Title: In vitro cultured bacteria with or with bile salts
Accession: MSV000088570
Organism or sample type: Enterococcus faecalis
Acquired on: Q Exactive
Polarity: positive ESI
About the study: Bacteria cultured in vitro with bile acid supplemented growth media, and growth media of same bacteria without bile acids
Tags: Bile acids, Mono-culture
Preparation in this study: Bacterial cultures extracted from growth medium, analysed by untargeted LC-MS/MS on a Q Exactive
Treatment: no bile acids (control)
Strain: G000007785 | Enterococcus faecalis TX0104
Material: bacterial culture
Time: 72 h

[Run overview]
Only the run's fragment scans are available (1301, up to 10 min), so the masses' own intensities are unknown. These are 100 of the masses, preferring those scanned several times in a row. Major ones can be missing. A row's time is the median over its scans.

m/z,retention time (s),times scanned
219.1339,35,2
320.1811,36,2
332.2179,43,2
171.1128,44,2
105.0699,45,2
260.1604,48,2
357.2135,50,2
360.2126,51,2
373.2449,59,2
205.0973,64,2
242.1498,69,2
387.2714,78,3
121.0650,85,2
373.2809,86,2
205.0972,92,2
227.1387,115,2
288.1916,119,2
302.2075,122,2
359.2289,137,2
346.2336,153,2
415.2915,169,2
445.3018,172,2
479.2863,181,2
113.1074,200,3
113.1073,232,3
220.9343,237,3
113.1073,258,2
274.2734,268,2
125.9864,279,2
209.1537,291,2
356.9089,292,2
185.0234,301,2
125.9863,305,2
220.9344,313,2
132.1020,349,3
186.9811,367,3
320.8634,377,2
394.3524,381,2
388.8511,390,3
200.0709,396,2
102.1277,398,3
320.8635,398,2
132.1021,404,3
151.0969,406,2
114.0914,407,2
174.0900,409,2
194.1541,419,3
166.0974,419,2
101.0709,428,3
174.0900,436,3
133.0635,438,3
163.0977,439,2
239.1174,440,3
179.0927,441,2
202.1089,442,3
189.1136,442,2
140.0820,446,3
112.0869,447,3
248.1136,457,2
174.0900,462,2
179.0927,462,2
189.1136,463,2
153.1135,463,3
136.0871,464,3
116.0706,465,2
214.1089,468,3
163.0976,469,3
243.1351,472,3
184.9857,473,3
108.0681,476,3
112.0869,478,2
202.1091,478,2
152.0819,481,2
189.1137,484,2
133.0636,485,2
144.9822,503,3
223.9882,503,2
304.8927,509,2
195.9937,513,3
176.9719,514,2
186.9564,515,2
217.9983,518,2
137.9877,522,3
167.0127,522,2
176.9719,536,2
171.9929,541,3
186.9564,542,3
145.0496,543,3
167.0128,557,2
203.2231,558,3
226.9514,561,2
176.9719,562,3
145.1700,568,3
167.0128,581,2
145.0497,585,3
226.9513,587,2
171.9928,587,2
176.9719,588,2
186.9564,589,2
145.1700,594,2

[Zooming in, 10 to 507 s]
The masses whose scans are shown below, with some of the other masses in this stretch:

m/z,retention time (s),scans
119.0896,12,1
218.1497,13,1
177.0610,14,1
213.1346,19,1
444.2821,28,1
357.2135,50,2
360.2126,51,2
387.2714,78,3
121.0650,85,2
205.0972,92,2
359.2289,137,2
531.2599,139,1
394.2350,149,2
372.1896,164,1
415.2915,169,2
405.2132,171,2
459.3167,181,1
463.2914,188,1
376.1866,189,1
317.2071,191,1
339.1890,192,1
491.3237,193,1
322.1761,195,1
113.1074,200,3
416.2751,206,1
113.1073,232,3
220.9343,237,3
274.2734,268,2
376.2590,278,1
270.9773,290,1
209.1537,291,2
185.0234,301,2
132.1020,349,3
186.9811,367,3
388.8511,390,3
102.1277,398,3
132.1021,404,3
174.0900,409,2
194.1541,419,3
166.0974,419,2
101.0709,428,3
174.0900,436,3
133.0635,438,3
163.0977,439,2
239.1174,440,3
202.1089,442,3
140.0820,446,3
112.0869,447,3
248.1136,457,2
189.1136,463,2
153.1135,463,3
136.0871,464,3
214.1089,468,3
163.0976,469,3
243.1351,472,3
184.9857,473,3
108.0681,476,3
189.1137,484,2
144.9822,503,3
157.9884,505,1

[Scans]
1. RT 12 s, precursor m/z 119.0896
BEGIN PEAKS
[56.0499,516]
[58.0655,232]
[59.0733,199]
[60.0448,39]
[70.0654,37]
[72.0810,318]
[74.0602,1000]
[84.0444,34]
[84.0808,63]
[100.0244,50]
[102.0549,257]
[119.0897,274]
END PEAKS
No confident formula. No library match.

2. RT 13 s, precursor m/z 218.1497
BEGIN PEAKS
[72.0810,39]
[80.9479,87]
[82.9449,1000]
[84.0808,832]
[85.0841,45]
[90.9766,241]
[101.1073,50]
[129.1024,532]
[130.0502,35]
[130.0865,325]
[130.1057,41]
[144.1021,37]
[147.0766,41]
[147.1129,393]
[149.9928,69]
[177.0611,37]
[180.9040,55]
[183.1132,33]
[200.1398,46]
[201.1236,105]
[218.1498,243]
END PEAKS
Ion formula C9H20N3O3+; adduct and structure open. Likely class: Carboxylic acids and derivatives.
Peak assignments: 84.0808 = C5H10N+; 101.1073 = C5H13N2+; 129.1024 = C6H13N2O+ (C3H7NO2 lost); 130.0865 = C6H12NO2+ (C3H8N2O lost); 147.0766 = C5H11N2O3+ (C4H9N lost); 147.1129 = C6H15N2O2+ (C3H5NO lost); 200.1398 = C9H18N3O2+ (H2O lost); 201.1236 = C9H17N2O3+ (NH3 lost); 218.1498 = C9H20N3O3+ precursor

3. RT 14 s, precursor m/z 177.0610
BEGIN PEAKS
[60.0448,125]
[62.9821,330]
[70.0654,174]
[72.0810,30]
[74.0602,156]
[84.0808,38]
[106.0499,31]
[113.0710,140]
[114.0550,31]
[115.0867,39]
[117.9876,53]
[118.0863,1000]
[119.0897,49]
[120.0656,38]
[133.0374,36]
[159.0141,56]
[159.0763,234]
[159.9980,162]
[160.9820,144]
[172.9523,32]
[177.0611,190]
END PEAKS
No confident formula. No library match.

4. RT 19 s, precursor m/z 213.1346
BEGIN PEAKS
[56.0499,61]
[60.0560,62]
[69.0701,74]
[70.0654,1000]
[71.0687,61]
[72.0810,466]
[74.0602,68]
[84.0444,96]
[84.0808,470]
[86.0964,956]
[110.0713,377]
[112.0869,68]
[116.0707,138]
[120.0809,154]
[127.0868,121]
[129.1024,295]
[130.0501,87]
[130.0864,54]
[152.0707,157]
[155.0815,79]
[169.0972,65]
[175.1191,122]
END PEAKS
Best ion formula, uncertain: C9H17N4O2+.
Peak assignments: 56.0499 = C3H6N+; 69.0701 = C5H9+; 70.0654 = C4H8N+; 72.0810 = C4H10N+; 74.0602 = C3H8NO+; 84.0444 = C4H6NO+; 84.0808 = C5H10N+; 86.0964 = C5H12N+; 110.0713 = C5H8N3+; 112.0869 = C5H10N3+; 116.0707 = C5H10NO2+ (C4H7N3 lost); 120.0809 = C8H10N+ (CH7N3O2 lost); 127.0868 = C6H11N2O+ (C3H6N2O lost); 129.1024 = C6H13N2O+ (C3H4N2O lost); 130.0864 = C6H12NO2+ (C3H5N3 lost); 152.0707 = C8H10NO2+ (CH7N3 lost); 155.0815 = C7H11N2O2+ (C2H6N2 lost); 169.0972 = C8H13N2O2+ (CH4N2 lost); 175.1191 = C6H15N4O2+ (C3H2 lost)

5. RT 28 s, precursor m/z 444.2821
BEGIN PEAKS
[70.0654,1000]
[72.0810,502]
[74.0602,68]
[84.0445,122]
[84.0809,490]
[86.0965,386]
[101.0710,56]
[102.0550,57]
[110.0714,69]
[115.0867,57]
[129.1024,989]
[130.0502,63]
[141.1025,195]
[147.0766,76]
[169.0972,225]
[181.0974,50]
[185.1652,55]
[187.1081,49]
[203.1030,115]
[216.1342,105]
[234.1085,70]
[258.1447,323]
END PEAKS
Best ion formula, uncertain: C20H38N5O6+.
Peak assignments: 70.0654 = C4H8N+; 72.0810 = C4H10N+; 74.0602 = C3H8NO+; 84.0445 = C4H6NO+; 84.0809 = C5H10N+; 86.0965 = C5H12N+; 101.0710 = C4H9N2O+; 102.0550 = C4H8NO2+; 110.0714 = C5H8N3+; 115.0867 = C5H11N2O+; 129.1024 = C6H13N2O+; 130.0502 = C5H8NO3+; 141.1025 = C7H13N2O+; 147.0766 = C5H11N2O3+; 169.0972 = C8H13N2O2+; 181.0974 = C9H13N2O2+; 185.1652 = C10H21N2O+; 187.1081 = C8H15N2O3+; 203.1030 = C8H15N2O4+; 216.1342 = C9H18N3O3+; 234.1085 = C8H16N3O5+; 258.1447 = C11H20N3O4+

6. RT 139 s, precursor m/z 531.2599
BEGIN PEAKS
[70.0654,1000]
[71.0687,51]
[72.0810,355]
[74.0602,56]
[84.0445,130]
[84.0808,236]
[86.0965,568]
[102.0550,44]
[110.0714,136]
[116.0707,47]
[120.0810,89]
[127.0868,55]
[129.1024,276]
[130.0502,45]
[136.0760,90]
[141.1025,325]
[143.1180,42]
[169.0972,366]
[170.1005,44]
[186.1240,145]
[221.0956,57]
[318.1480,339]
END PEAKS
Best ion formula, uncertain: C22H39N6O7S+.
Structure candidates for C22H38N6O7S [M+H]+, most likely first: CSCCC(NC(=O)C(C)NC(=O)C1CCCN1C(=O)C(NC(=O)C(N)CC(N)=O)C(C)C)C(=O)O (in silico): 17%; something else: 83%
Peak assignments: 70.0654 = C4H8N+; 72.0810 = C4H10N+; 74.0602 = C3H8NO+; 84.0445 = C4H6NO+; 84.0808 = C5H10N+; 86.0965 = C5H12N+; 102.0550 = C4H8NO2+; 110.0714 = C5H8N3+; 116.0707 = C5H10NO2+; 120.0810 = C8H10N+; 127.0868 = C6H11N2O+; 129.1024 = C6H13N2O+; 130.0502 = C5H8NO3+; 136.0760 = C8H10NO+; 141.1025 = C7H13N2O+; 143.1180 = C7H15N2O+; 169.0972 = C8H13N2O2+; 186.1240 = C8H16N3O2+

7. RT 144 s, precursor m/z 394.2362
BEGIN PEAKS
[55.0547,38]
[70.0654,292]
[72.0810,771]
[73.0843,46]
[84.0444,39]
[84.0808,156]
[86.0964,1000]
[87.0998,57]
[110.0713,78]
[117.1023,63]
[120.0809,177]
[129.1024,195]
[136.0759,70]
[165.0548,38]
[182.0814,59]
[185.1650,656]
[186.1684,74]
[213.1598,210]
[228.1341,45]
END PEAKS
Best ion formula, uncertain: C17H36N3O5S+. This ion alone may not settle the call.
Peak assignments: 70.0654 = C4H8N+; 72.0810 = C4H10N+; 84.0808 = C5H10N+; 86.0964 = C5H12N+; 110.0713 = C5H8N3+; 117.1023 = C5H13N2O+; 120.0809 = C8H10N+; 129.1024 = C6H13N2O+; 136.0759 = C8H10NO+; 182.0814 = C9H12NO3+; 185.1650 = C10H21N2O+; 213.1598 = C11H21N2O2+; 228.1341 = C10H18N3O3+

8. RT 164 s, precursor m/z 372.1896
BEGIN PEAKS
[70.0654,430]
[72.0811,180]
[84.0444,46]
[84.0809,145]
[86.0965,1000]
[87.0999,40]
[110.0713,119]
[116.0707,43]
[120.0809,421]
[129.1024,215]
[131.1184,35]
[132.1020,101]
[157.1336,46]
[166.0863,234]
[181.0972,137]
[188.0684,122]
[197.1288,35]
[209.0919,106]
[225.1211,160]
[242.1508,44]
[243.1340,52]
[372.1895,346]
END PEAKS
[M+Na]+ of C18H27N3O4; a weak lead is Ala-Leu-Phe, CC(C)CC(NC(=O)C(C)N)C(=O)NC(Cc1ccccc1)C(=O)O or something close to it. Likely class: Polypeptides. This ion alone may not settle the call.
Peak assignments: 70.0654 = C4H8N+; 72.0811 = C4H10N+; 84.0444 = C4H6NO+; 84.0809 = C5H10N+; 86.0965 = C5H12N+; 110.0713 = C5H8N3+; 116.0707 = C5H10NO2+; 120.0809 = C8H10N+; 129.1024 = C6H13N2O+; 132.1020 = C6H14NO2+; 157.1336 = C8H17N2O+; 166.0863 = C9H12NO2+; 181.0972 = C9H13N2O2+; 188.0684 = C9H11NNaO2+; 209.0919 = C10H13N2O3+; 225.1211 = C9H18N2NaO3+; 243.1340 = C11H19N2O4+; 372.1895 = C18H27N3NaO4+ precursor

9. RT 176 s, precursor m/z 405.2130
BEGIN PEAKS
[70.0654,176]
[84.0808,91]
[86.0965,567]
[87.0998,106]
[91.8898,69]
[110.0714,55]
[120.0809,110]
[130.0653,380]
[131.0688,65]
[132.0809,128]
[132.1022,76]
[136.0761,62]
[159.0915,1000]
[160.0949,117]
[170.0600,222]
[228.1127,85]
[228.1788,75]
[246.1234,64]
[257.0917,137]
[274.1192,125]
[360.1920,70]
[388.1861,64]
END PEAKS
[M+H]+ of C20H28N4O5; a weak lead is CC(C)CC(N)C(=O)NC(CO)C(=O)NC(Cc1c[nH]c2ccccc12)C(=O)O or something close to it. Likely class: Polypeptides.
Peak assignments: 70.0654 = C4H8N+; 84.0808 = C5H10N+; 86.0965 = C5H12N+; 110.0714 = C5H8N3+; 120.0809 = C8H10N+; 130.0653 = C9H8N+; 132.0809 = C9H10N+; 132.1022 = C6H14NO2+; 136.0761 = C8H10NO+; 159.0915 = C10H11N2+; 170.0600 = C11H8NO+; 228.1127 = C13H14N3O+; 246.1234 = C13H16N3O2+; 257.0917 = C14H13N2O3+; 274.1192 = C14H16N3O3+; 360.1920 = C19H26N3O4+ (CH3NO lost); 388.1861 = C20H26N3O5+ (NH3 lost)

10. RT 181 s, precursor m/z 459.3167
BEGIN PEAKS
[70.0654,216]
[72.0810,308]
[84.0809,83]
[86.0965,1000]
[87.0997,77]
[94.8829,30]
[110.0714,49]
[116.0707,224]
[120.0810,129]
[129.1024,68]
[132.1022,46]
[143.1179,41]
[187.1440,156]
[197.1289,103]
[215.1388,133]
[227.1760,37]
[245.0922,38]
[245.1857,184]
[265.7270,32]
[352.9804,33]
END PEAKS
C22H43N4O6+; most likely C22H42N4O6 as [M+H]+. No structure assigned.
Peak assignments: 70.0654 = C4H8N+; 72.0810 = C4H10N+; 84.0809 = C5H10N+; 86.0965 = C5H12N+; 110.0714 = C5H8N3+; 116.0707 = C5H10NO2+; 120.0810 = C8H10N+; 129.1024 = C6H13N2O+; 132.1022 = C6H14NO2+; 143.1179 = C7H15N2O+; 187.1440 = C9H19N2O2+; 197.1289 = C10H17N2O2+; 215.1388 = C10H19N2O3+; 245.1857 = C12H25N2O3+

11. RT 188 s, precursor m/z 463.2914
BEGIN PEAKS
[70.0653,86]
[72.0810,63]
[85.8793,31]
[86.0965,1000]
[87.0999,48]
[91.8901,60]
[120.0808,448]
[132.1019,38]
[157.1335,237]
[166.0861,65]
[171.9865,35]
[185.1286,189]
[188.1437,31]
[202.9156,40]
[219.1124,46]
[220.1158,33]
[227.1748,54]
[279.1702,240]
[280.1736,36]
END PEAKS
C24H39N4O5+; most likely C24H38N4O5 as [M+H]+. No structure assigned. Likely class: Polypeptides.
Peak assignments: 70.0653 = C4H8N+; 72.0810 = C4H10N+; 86.0965 = C5H12N+; 120.0808 = C8H10N+; 157.1335 = C8H17N2O+; 166.0861 = C9H12NO2+; 185.1286 = C9H17N2O2+; 219.1124 = C12H15N2O2+; 227.1748 = C12H23N2O2+; 279.1702 = C15H23N2O3+

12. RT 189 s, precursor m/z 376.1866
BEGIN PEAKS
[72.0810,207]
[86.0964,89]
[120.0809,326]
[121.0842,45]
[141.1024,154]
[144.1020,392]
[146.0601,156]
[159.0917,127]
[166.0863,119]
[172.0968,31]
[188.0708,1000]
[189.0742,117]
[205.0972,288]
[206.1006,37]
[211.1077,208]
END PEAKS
Ion formula C19H26N3O5+; adduct and structure open.
Peak assignments: 72.0810 = C4H10N+; 86.0964 = C5H12N+; 120.0809 = C8H10N+; 141.1024 = C7H13N2O+; 144.1020 = C7H14NO2+; 146.0601 = C9H8NO+; 159.0917 = C10H11N2+; 166.0863 = C9H12NO2+; 188.0708 = C11H10NO2+; 205.0972 = C11H13N2O2+; 211.1077 = C10H15N2O3+

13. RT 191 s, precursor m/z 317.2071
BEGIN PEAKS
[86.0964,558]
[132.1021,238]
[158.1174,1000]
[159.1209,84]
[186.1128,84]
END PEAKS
C15H29N2O5+; most likely C15H28N2O5 as [M+H]+. No structure assigned. Likely class: Carboxylic acids and derivatives.
Peak assignments: 86.0964 = C5H12N+; 132.1021 = C6H14NO2+; 158.1174 = C8H16NO2+; 186.1128 = C9H16NO3+

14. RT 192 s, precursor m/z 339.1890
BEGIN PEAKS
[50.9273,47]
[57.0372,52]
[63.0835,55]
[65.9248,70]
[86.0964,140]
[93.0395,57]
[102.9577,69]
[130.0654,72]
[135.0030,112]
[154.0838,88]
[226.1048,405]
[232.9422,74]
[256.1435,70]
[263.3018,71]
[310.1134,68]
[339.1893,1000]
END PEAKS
Elutes with scan 13, and together they fit one molecule, C15H28N2O5, as [M+H]+ there and [M+Na]+ here. So this ion is probably C15H28N2NaO5+.
Peak assignments: 86.0964 = C5H12N+; 130.0654 = C9H8N+; 135.0030 = C2H3N2O5+; 154.0838 = C6H13NNaO2+; 226.1048 = C9H17NNaO4+; 339.1893 = C15H28N2NaO5+ precursor

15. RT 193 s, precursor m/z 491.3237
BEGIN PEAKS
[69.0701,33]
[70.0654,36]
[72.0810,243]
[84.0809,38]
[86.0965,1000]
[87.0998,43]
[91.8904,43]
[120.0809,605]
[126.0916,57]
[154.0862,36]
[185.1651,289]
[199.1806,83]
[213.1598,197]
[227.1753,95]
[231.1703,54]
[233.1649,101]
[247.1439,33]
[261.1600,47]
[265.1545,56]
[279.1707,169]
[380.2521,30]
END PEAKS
C26H43N4O5+; most likely C26H42N4O5 as [M+H]+. No structure assigned. Likely class: Polypeptides.
Peak assignments: 72.0810 = C4H10N+; 86.0965 = C5H12N+; 120.0809 = C8H10N+; 126.0916 = C7H12NO+; 185.1651 = C10H21N2O+; 199.1806 = C11H23N2O+; 213.1598 = C11H21N2O2+; 227.1753 = C12H23N2O2+; 231.1703 = C11H23N2O3+; 233.1649 = C14H21N2O+; 261.1600 = C15H21N2O2+; 265.1545 = C14H21N2O3+; 279.1707 = C15H23N2O3+

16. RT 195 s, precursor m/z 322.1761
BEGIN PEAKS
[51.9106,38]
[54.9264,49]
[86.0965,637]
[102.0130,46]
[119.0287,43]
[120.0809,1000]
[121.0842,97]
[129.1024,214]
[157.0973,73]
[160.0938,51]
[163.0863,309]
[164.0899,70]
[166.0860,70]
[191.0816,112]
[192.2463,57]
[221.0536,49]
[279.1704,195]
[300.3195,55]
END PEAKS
Ion formula C16H24N3O4+; adduct and structure open. Likely class: Carboxylic acids and derivatives.
Peak assignments: 86.0965 = C5H12N+; 120.0809 = C8H10N+; 129.1024 = C6H13N2O+; 157.0973 = C7H13N2O2+; 163.0863 = C9H11N2O+; 166.0860 = C9H12NO2+; 191.0816 = C10H11N2O2+; 279.1704 = C15H23N2O3+ (HNCO lost)

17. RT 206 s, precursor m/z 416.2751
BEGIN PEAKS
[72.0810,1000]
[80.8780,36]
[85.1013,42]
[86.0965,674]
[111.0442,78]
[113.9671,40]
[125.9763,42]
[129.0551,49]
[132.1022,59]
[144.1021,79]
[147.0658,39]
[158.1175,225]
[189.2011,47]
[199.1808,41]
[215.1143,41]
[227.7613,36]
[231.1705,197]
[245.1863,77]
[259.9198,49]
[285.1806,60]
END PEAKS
C20H38N3O6+; most likely C20H37N3O6 as [M+H]+. No structure assigned. Likely class: Carboxylic acids and derivatives.
Peak assignments: 72.0810 = C4H10N+; 85.1013 = C6H13+; 86.0965 = C5H12N+; 111.0442 = C6H7O2+; 129.0551 = C6H9O3+; 132.1022 = C6H14NO2+; 144.1021 = C7H14NO2+; 158.1175 = C8H16NO2+; 199.1808 = C11H23N2O+; 231.1705 = C11H23N2O3+; 245.1863 = C12H25N2O3+; 285.1806 = C14H25N2O4+

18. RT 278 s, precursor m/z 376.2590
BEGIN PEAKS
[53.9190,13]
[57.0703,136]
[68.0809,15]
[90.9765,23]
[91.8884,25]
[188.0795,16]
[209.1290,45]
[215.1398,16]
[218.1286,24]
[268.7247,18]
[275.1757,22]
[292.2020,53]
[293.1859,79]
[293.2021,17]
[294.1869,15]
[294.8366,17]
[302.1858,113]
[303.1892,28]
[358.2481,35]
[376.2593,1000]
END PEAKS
Ion formula C21H34N3O3+; adduct and structure open.
Peak assignments: 57.0703 = C4H9+; 209.1290 = C11H17N2O2+; 215.1398 = C10H19N2O3+; 218.1286 = C12H16N3O+; 275.1757 = C16H23N2O2+; 292.2020 = C16H26N3O2+ (C5H8O lost); 293.1859 = C16H25N2O3+ (C5H9N lost); 293.2021 = C20H25N2+; 302.1858 = C17H24N3O2+ (C4H10O lost); 358.2481 = C21H32N3O2+ (H2O lost); 376.2593 = C21H34N3O3+ precursor

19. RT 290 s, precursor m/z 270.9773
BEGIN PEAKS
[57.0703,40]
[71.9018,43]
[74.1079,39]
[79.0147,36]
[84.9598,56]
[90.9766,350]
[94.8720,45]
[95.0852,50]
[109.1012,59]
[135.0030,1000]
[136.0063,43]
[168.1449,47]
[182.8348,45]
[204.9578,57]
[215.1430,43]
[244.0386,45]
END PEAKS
No confident formula. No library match.

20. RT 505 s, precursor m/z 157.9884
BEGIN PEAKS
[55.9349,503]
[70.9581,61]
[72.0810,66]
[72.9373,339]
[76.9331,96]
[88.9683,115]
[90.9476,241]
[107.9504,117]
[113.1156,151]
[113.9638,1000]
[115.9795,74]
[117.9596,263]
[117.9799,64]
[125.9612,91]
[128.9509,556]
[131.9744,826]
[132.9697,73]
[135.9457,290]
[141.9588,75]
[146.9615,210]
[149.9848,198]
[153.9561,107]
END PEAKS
Reads as inorganic or metal-containing ion.

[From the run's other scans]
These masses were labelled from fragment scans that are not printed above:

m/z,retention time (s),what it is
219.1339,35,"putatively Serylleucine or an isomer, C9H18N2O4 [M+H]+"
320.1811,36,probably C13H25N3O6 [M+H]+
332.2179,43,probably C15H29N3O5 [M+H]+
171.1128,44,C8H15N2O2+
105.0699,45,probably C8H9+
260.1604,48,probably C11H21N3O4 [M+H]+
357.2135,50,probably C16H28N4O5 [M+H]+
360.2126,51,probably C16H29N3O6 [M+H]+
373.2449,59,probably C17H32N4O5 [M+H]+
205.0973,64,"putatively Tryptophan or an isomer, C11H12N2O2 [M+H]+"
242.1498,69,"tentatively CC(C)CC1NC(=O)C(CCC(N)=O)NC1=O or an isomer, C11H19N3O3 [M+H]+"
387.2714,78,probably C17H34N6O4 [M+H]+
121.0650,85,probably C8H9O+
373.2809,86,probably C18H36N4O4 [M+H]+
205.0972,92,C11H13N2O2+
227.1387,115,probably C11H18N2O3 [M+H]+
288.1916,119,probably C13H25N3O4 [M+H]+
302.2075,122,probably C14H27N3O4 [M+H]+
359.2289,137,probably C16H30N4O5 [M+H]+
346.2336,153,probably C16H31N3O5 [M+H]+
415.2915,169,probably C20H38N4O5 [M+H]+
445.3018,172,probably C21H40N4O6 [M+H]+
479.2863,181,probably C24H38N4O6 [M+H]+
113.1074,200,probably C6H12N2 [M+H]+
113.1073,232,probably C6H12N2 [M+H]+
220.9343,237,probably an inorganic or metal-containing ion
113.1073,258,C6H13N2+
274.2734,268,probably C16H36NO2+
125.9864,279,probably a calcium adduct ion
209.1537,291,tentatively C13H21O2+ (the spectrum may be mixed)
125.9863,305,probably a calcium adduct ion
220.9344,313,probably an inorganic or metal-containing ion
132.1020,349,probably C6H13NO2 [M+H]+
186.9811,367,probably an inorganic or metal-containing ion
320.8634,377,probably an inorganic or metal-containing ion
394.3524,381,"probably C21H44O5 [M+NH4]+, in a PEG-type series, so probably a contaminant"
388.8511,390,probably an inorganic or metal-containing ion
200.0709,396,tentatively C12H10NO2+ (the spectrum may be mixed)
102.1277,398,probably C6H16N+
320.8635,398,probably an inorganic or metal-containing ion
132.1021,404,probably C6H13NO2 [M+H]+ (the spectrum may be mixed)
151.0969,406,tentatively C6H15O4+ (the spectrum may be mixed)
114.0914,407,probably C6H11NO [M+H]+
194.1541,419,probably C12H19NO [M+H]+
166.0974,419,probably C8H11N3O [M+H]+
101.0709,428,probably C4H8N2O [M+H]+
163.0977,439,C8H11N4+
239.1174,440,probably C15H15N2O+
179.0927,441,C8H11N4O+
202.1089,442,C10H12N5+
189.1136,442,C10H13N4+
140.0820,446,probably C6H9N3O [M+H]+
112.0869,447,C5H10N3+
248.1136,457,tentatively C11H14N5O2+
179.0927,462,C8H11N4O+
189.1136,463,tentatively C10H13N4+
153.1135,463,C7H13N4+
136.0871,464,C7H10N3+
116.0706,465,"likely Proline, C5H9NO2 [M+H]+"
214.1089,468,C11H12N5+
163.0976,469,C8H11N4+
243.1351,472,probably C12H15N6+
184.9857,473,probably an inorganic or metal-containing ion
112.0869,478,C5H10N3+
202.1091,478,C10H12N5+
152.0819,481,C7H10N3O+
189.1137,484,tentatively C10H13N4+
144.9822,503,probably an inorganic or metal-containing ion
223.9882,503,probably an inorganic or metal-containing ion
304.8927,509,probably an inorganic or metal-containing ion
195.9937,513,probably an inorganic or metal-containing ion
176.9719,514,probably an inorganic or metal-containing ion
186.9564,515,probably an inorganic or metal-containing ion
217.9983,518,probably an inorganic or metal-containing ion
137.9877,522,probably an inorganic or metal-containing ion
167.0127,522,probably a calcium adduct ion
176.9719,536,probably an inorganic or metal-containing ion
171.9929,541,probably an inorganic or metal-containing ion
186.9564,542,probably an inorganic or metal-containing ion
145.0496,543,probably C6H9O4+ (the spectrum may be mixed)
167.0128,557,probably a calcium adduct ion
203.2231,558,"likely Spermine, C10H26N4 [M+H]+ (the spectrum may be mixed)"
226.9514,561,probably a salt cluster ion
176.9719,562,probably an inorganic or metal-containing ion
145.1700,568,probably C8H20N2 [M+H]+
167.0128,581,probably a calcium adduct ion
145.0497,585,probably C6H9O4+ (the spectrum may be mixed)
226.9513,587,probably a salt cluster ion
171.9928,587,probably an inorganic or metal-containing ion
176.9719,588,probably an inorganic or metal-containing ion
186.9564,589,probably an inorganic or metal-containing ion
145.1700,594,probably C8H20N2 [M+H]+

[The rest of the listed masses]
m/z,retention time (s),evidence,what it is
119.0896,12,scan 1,unassigned
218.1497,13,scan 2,C9H20N3O3+
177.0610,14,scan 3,unassigned
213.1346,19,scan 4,tentatively C9H17N4O2+
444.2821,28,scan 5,tentatively C20H38N5O6+
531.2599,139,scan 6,tentatively C22H39N6O7S+
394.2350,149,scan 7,tentatively C17H36N3O5S+
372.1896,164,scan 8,"tentatively Ala-Leu-Phe or an isomer, C18H27N3O4 [M+Na]+"
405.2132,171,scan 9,"tentatively CC(C)CC(N)C(=O)NC(CO)C(=O)NC(Cc1c[nH]c2ccccc12)C(=O)O or an isomer, C20H28N4O5 [M+H]+"
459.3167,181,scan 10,probably C22H42N4O6 [M+H]+
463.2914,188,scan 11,probably C24H38N4O5 [M+H]+
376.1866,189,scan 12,C19H26N3O5+
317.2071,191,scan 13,probably C15H28N2O5 [M+H]+
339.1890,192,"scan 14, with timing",probably [M+Na]+ of the molecule that gives 317.2071 (C15H28N2O5)
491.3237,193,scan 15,probably C26H42N4O5 [M+H]+
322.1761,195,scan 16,C16H24N3O4+
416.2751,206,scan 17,probably C20H37N3O6 [M+H]+
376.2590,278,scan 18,C21H34N3O3+
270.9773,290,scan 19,unassigned
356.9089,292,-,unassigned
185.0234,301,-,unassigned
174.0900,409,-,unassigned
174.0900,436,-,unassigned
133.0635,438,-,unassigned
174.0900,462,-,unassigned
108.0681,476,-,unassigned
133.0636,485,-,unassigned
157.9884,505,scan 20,probably an inorganic or metal-containing ion

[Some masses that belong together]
- At 191 s, 2 masses probably come from one molecule, C15H28N2O5: 317.2071 [M+H]+ and 339.1890 [M+Na]+.